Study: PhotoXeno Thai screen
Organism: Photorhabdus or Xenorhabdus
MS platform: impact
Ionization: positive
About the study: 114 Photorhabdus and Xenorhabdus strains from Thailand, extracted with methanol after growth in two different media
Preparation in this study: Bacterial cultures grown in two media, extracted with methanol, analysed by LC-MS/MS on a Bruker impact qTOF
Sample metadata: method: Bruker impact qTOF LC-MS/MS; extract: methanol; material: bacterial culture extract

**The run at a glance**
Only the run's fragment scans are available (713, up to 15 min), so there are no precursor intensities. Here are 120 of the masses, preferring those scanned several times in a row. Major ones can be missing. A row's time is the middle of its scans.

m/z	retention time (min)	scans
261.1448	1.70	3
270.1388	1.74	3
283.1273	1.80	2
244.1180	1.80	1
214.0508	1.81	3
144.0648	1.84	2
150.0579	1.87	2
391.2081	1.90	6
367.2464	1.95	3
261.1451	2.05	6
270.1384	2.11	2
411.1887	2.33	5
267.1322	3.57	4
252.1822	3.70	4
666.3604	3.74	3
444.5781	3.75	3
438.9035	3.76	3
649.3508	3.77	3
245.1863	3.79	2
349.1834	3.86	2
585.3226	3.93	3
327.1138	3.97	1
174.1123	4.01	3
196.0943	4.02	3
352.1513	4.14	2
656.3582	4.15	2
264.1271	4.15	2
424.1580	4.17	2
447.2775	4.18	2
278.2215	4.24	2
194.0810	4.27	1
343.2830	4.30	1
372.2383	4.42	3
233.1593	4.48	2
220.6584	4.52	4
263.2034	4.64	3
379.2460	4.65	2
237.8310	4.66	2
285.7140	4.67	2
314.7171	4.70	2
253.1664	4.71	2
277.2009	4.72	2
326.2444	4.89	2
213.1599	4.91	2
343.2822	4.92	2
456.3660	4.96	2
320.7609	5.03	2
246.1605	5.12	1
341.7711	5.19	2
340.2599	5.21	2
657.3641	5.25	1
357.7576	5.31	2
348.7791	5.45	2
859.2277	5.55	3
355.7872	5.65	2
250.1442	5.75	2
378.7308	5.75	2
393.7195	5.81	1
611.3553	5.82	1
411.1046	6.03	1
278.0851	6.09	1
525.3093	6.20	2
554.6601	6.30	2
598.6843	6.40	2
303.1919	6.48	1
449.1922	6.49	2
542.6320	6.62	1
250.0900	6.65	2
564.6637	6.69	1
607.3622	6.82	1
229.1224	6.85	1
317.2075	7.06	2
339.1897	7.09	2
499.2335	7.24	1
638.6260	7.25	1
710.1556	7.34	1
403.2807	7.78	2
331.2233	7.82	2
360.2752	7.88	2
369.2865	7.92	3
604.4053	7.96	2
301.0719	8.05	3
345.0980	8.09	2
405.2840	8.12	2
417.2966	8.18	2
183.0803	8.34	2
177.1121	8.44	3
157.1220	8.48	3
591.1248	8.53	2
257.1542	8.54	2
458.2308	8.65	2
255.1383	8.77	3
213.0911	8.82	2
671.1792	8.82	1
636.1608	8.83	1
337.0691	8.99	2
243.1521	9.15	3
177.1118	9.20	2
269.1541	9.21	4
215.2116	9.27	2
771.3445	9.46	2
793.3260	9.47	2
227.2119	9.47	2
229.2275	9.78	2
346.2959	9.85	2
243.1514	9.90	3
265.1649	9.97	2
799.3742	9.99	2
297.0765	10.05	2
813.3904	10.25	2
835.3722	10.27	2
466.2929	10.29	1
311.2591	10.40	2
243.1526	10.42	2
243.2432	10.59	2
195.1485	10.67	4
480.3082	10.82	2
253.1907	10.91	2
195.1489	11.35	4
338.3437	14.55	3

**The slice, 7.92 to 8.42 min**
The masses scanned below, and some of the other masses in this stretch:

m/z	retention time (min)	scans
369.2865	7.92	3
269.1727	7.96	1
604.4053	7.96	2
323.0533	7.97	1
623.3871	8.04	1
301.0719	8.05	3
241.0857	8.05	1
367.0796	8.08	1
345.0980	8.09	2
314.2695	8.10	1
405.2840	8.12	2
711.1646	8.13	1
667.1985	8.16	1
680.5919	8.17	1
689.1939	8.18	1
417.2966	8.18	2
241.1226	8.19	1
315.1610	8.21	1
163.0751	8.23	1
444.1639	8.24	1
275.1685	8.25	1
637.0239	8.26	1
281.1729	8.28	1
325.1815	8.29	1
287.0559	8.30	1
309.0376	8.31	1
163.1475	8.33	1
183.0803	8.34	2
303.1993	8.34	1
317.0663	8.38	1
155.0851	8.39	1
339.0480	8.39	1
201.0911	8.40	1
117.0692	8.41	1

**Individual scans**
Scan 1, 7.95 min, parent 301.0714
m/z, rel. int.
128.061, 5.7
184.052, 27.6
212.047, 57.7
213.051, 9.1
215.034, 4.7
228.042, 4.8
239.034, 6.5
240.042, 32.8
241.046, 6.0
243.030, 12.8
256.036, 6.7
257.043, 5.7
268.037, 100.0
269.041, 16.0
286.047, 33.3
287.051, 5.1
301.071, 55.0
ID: Tentative formulas, best first: C16H13O6+, score 0.21.

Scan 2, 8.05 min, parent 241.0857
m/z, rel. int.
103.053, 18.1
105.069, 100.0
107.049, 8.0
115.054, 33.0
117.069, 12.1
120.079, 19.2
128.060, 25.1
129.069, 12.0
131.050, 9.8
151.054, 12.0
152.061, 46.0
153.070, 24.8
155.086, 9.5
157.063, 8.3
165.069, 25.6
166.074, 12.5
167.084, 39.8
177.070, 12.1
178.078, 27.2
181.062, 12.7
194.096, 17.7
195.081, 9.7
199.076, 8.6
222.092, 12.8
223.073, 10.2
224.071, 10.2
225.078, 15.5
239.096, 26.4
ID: Ion formula C15H13O3+; adduct and structure open.
Peak formulas, by exact mass: 223.073 C15H11O2+; 199.076 C13H11O2+; 195.081 C14H11O+; 181.062 C13H9O+; 177.070 C14H9+; 167.084 C13H11+; 165.069 C13H9+; 157.063 C11H9O+; 155.086 C12H11+; 153.070 C12H9+; 151.054 C12H7+; 131.050 C9H7O+; 129.069 C10H9+; 117.069 C9H9+; 115.054 C9H7+; 107.049 C7H7O+; 105.069 C8H9+; 103.053 C8H7+

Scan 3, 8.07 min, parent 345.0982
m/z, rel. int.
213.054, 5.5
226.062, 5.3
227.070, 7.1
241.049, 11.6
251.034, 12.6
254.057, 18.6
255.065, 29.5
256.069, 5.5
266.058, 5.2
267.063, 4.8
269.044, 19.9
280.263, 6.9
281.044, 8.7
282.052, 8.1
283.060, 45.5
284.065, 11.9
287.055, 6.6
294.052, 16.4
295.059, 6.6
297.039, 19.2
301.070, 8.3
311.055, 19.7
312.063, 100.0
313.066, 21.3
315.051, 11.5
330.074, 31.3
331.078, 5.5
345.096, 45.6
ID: Likely formula C18H16O7 ([M+H]+, ion C18H17O7+). Class: Anthracenes.
Peak formulas, by exact mass: 345.096 C18H17O7+ precursor; 315.051 C16H11O7+; 311.055 C17H11O6+; 301.070 C16H13O6+; 297.039 C16H9O6+; 287.055 C15H11O6+; 283.060 C16H11O5+; 281.044 C16H9O5+; 269.044 C15H9O5+; 267.063 C16H11O4+; 255.065 C15H11O4+; 241.049 C14H9O4+; 227.070 C14H11O3+; 213.054 C13H9O3+

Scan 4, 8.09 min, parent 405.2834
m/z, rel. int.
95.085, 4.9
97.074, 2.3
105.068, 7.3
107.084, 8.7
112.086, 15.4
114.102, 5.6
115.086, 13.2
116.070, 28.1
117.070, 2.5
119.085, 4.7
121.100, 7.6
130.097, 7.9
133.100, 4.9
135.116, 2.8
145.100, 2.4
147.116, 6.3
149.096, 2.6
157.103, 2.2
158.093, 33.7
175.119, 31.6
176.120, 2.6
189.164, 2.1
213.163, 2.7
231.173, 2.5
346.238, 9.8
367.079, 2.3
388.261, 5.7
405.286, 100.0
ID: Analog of FA 18:3 amide of arginine; mass difference -30.0470, -C2H6. Ion C22H37N4O3+, neutral C22H36N4O3. Treat the relationship as a lead only.
Peak formulas, by exact mass: 405.286 C22H37N4O3+ precursor; 388.261 C22H34N3O3+; 346.238 C21H32NO3+; 231.173 C16H23O+; 213.163 C16H21+; 158.093 C6H12N3O2+; 147.116 C11H15+; 145.100 C11H13+; 135.116 C10H15+; 133.100 C10H13+; 130.097 C5H12N3O+; 121.100 C9H13+; 119.085 C9H11+; 116.070 C5H10NO2+; 115.086 C5H11N2O+; 114.102 C5H12N3+; 112.086 C5H10N3+; 107.084 C8H11+; 105.068 C8H9+; 97.074 C5H9N2+; 95.085 C7H11+

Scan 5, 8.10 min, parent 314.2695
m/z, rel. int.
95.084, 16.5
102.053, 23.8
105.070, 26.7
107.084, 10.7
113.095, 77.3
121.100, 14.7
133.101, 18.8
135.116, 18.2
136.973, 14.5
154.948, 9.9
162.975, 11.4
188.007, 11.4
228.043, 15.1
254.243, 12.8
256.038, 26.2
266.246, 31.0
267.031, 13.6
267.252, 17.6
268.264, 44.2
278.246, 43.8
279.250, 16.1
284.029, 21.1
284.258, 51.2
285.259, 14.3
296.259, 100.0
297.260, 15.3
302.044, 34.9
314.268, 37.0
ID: Tentative composition C18H36NO3+.
Peak formulas, by exact mass: 314.268 C18H36NO3+ precursor; 296.259 C18H34NO2+; 284.258 C17H34NO2+; 278.246 C18H32NO+; 268.264 C17H34NO+; 266.246 C17H32NO+; 254.243 C16H32NO+; 135.116 C10H15+; 133.101 C10H13+; 121.100 C9H13+; 113.095 C7H13O+; 107.084 C8H11+; 105.070 C8H9+; 102.053 C4H8NO2+; 95.084 C7H11+

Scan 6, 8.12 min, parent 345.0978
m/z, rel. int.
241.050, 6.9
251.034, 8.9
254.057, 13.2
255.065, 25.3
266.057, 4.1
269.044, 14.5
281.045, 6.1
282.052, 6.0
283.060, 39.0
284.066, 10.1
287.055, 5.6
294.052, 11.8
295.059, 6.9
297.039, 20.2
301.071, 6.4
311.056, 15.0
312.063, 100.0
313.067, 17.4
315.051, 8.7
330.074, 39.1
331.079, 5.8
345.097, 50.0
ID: Likely formula C18H16O7 ([M+H]+, ion C18H17O7+). Class: Anthracenes.
Peak formulas, by exact mass: 345.097 C18H17O7+ precursor; 315.051 C16H11O7+; 311.056 C17H11O6+; 301.071 C16H13O6+; 297.039 C16H9O6+; 295.059 C17H11O5+; 287.055 C15H11O6+; 283.060 C16H11O5+; 281.045 C16H9O5+; 269.044 C15H9O5+; 255.065 C15H11O4+; 241.050 C14H9O4+

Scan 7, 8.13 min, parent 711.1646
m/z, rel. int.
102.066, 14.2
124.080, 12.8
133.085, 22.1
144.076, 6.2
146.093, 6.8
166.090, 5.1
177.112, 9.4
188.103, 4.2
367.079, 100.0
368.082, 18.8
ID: Ion formula C36H32NaO14+; adduct and structure open.
Peak formulas, by exact mass: 177.112 C8H17O4+; 133.085 C6H13O3+

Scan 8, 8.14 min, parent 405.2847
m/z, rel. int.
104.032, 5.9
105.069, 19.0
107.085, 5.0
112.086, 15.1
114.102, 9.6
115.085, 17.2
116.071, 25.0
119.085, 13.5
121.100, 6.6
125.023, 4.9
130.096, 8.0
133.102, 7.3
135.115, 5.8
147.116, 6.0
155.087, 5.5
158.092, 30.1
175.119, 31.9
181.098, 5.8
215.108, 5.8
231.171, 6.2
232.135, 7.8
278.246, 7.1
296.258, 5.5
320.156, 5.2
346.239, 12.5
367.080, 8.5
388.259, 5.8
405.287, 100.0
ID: Likely formula C22H36N4O3 ([M+H]+, ion C22H37N4O3+).
Peak formulas, by exact mass: 405.287 C22H37N4O3+ precursor; 388.259 C22H34N3O3+; 346.239 C21H32NO3+; 296.258 C18H34NO2+; 278.246 C18H32NO+; 181.098 C14H13+; 175.119 C6H15N4O2+; 158.092 C6H12N3O2+; 147.116 C11H15+; 135.115 C10H15+; 133.102 C10H13+; 130.096 C5H12N3O+; 125.023 C6H5O3+; 121.100 C9H13+; 119.085 C9H11+; 116.071 C5H10NO2+; 115.085 C5H11N2O+; 114.102 C5H12N3+; 112.086 C5H10N3+; 107.085 C8H11+; 105.069 C8H9+

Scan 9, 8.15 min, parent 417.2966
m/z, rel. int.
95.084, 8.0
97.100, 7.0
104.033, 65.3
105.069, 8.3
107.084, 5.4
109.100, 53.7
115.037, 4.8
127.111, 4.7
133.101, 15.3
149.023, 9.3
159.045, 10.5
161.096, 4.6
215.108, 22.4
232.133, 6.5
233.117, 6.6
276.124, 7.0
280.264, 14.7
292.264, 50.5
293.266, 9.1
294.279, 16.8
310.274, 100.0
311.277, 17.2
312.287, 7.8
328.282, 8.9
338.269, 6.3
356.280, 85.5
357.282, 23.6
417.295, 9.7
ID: Likely formula C21H40N2O6 ([M+H]+, ion C21H41N2O6+).
Peak formulas, by exact mass: 417.295 C21H41N2O6+ precursor; 356.280 C20H38NO4+; 338.269 C20H36NO3+; 328.282 C19H38NO3+; 312.287 C19H38NO2+; 310.274 C19H36NO2+; 294.279 C19H36NO+; 292.264 C19H34NO+; 280.264 C18H34NO+; 215.108 C14H15O2+; 161.096 C11H13O+; 159.045 C10H7O2+; 149.023 C8H5O3+; 133.101 C10H13+; 127.111 C8H15O+; 115.037 C5H7O3+; 109.100 C8H13+; 107.084 C8H11+; 105.069 C8H9+; 104.033 C3H6NO3+; 97.100 C7H13+; 95.084 C7H11+

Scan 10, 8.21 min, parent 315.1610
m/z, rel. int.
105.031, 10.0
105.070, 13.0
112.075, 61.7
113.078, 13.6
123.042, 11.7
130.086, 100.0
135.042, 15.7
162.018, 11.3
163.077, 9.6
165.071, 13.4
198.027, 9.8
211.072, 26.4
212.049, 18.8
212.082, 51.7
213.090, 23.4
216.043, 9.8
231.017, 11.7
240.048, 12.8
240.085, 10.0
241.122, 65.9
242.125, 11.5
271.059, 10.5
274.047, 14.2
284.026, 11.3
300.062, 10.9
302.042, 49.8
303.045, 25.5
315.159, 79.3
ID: Tentative composition C19H23O4+. A better scan would help confirm this. Some main peaks are unassigned, so the spectrum may be mixed.

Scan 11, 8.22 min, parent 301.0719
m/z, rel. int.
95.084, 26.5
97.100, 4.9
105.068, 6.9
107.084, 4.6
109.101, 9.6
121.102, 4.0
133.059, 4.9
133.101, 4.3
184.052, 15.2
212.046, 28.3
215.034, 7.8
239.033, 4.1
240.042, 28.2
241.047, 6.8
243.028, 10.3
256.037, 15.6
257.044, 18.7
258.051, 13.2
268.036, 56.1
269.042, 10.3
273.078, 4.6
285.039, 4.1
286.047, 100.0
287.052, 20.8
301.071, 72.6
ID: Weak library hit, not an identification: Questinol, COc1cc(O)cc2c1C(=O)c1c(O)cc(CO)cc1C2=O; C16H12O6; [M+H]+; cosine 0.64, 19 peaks. Tentative formulas, best first: C16H13O6+, score 0.14.

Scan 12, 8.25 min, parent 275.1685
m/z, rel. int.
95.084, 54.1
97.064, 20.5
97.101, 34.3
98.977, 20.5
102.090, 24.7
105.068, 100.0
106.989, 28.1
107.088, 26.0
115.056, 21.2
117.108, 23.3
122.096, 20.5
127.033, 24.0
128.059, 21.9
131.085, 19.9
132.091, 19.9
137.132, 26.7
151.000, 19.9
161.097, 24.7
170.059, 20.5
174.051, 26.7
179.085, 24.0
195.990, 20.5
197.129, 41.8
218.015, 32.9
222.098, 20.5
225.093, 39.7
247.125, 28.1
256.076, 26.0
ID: Low-mass fragments fit 137.132 C10H17+, 97.101 C7H13+.

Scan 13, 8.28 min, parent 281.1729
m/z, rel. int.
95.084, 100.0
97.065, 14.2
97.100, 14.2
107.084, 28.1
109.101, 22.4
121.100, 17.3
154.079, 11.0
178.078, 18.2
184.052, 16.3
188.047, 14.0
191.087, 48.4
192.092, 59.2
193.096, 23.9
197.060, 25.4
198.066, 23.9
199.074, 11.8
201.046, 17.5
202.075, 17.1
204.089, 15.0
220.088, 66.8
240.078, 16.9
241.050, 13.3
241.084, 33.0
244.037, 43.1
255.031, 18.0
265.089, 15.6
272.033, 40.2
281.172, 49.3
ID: Tentative composition C16H25O4+. Some main peaks are unassigned, so the spectrum may be mixed.

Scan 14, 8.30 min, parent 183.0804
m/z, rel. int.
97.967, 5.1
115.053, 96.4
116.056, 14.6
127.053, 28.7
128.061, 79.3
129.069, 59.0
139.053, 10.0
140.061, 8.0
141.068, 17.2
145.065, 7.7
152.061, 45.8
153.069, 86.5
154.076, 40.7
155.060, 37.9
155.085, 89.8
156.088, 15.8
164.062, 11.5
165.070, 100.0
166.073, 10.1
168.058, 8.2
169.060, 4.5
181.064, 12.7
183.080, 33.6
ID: Ion formula C13H11O+; adduct and structure open.
Peak formulas, by exact mass: 183.080 C13H11O+ precursor; 165.070 C13H9+; 155.085 C12H11+; 153.069 C12H9+; 145.065 C10H9O+; 141.068 C11H9+; 139.053 C11H7+; 129.069 C10H9+; 127.053 C10H7+; 115.053 C9H7+

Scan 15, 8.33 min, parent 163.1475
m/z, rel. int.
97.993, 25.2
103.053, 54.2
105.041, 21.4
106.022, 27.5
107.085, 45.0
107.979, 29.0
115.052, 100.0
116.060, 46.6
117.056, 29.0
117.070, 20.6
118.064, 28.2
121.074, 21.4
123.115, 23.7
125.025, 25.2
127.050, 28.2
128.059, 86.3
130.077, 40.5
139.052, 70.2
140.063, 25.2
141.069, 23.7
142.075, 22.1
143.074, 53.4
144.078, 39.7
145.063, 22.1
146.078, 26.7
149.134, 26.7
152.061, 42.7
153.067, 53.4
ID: Mass differences fit C4H8 to 107.085.

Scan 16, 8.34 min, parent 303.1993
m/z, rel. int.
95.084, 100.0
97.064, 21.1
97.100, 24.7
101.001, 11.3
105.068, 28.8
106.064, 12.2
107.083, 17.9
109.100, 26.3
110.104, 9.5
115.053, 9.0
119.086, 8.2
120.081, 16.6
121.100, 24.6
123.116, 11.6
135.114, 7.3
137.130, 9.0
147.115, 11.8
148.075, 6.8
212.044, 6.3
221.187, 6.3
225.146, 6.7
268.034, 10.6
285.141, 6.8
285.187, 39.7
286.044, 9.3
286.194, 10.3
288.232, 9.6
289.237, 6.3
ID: Tentative formulas, best first: C13H27N4O4+, score 0.12. Mass differences fit H2O to 285.187. Low-mass fragments fit 97.100 C7H13+.

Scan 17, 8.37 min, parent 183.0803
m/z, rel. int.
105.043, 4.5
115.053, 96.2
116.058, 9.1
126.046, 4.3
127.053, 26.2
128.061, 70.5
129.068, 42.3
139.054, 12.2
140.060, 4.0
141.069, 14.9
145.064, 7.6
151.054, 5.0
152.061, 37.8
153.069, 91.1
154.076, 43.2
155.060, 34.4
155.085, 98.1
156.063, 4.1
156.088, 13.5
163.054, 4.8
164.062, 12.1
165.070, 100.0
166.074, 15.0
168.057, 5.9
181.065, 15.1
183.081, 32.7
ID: Ion formula C13H11O+; adduct and structure open.
Peak formulas, by exact mass: 183.081 C13H11O+ precursor; 165.070 C13H9+; 155.085 C12H11+; 153.069 C12H9+; 151.054 C12H7+; 145.064 C10H9O+; 141.069 C11H9+; 139.054 C11H7+; 129.068 C10H9+; 127.053 C10H7+; 115.053 C9H7+

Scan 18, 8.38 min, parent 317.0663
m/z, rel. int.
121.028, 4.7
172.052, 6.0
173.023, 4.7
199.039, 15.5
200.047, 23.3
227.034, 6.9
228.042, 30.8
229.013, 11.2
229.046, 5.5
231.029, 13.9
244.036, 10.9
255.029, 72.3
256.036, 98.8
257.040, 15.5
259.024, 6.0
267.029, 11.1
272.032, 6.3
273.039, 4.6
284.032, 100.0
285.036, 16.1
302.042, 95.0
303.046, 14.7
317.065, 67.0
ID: Ion formula C16H13O7+; adduct and structure open.
Peak formulas, by exact mass: 317.065 C16H13O7+ precursor; 273.039 C14H9O6+; 259.024 C13H7O6+; 231.029 C12H7O5+; 227.034 C13H7O4+; 199.039 C12H7O3+; 121.028 C7H5O2+

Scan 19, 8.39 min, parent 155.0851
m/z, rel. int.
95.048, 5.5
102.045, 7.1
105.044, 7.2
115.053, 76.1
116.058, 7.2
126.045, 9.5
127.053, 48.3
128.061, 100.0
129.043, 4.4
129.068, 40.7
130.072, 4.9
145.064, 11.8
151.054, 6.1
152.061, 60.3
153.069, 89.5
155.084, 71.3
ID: Ion formula C12H11+; adduct and structure open.
Peak formulas, by exact mass: 155.084 C12H11+ precursor; 129.068 C10H9+; 127.053 C10H7+; 115.053 C9H7+

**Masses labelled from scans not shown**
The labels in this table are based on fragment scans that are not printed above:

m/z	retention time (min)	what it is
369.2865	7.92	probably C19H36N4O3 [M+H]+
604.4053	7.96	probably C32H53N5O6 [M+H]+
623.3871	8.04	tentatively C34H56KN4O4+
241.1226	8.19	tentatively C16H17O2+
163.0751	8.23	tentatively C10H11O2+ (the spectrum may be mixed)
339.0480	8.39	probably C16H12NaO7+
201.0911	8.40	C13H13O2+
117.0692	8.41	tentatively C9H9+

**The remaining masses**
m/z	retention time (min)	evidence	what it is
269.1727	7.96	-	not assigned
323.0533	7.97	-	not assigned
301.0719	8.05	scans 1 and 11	not assigned
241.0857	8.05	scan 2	C15H13O3+
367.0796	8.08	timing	probably [M+Na]+ of the molecule that gives 345.0980 (C18H16O7)
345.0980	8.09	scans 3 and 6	probably C18H16O7 [M+H]+
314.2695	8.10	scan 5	tentatively C18H36NO3+
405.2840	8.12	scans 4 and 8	probably C22H36N4O3 [M+H]+
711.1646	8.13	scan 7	C36H32NaO14+
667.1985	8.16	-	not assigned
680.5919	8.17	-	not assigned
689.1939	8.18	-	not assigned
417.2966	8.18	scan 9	probably C21H40N2O6 [M+H]+
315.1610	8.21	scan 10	tentatively C19H23O4+ (the spectrum may be mixed)
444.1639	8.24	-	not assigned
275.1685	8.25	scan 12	not assigned
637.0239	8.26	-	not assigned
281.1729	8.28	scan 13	tentatively C16H25O4+ (the spectrum may be mixed)
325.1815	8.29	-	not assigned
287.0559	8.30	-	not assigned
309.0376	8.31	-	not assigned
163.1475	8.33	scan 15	not assigned
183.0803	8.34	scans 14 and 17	C13H11O+
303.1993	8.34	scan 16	not assigned
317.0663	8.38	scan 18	C16H13O7+
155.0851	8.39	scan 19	C12H11+

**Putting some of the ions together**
- At 8.09 min, 2 masses probably come from one molecule, C18H16O7: 345.0980 [M+H]+ and 367.0796 [M+Na]+.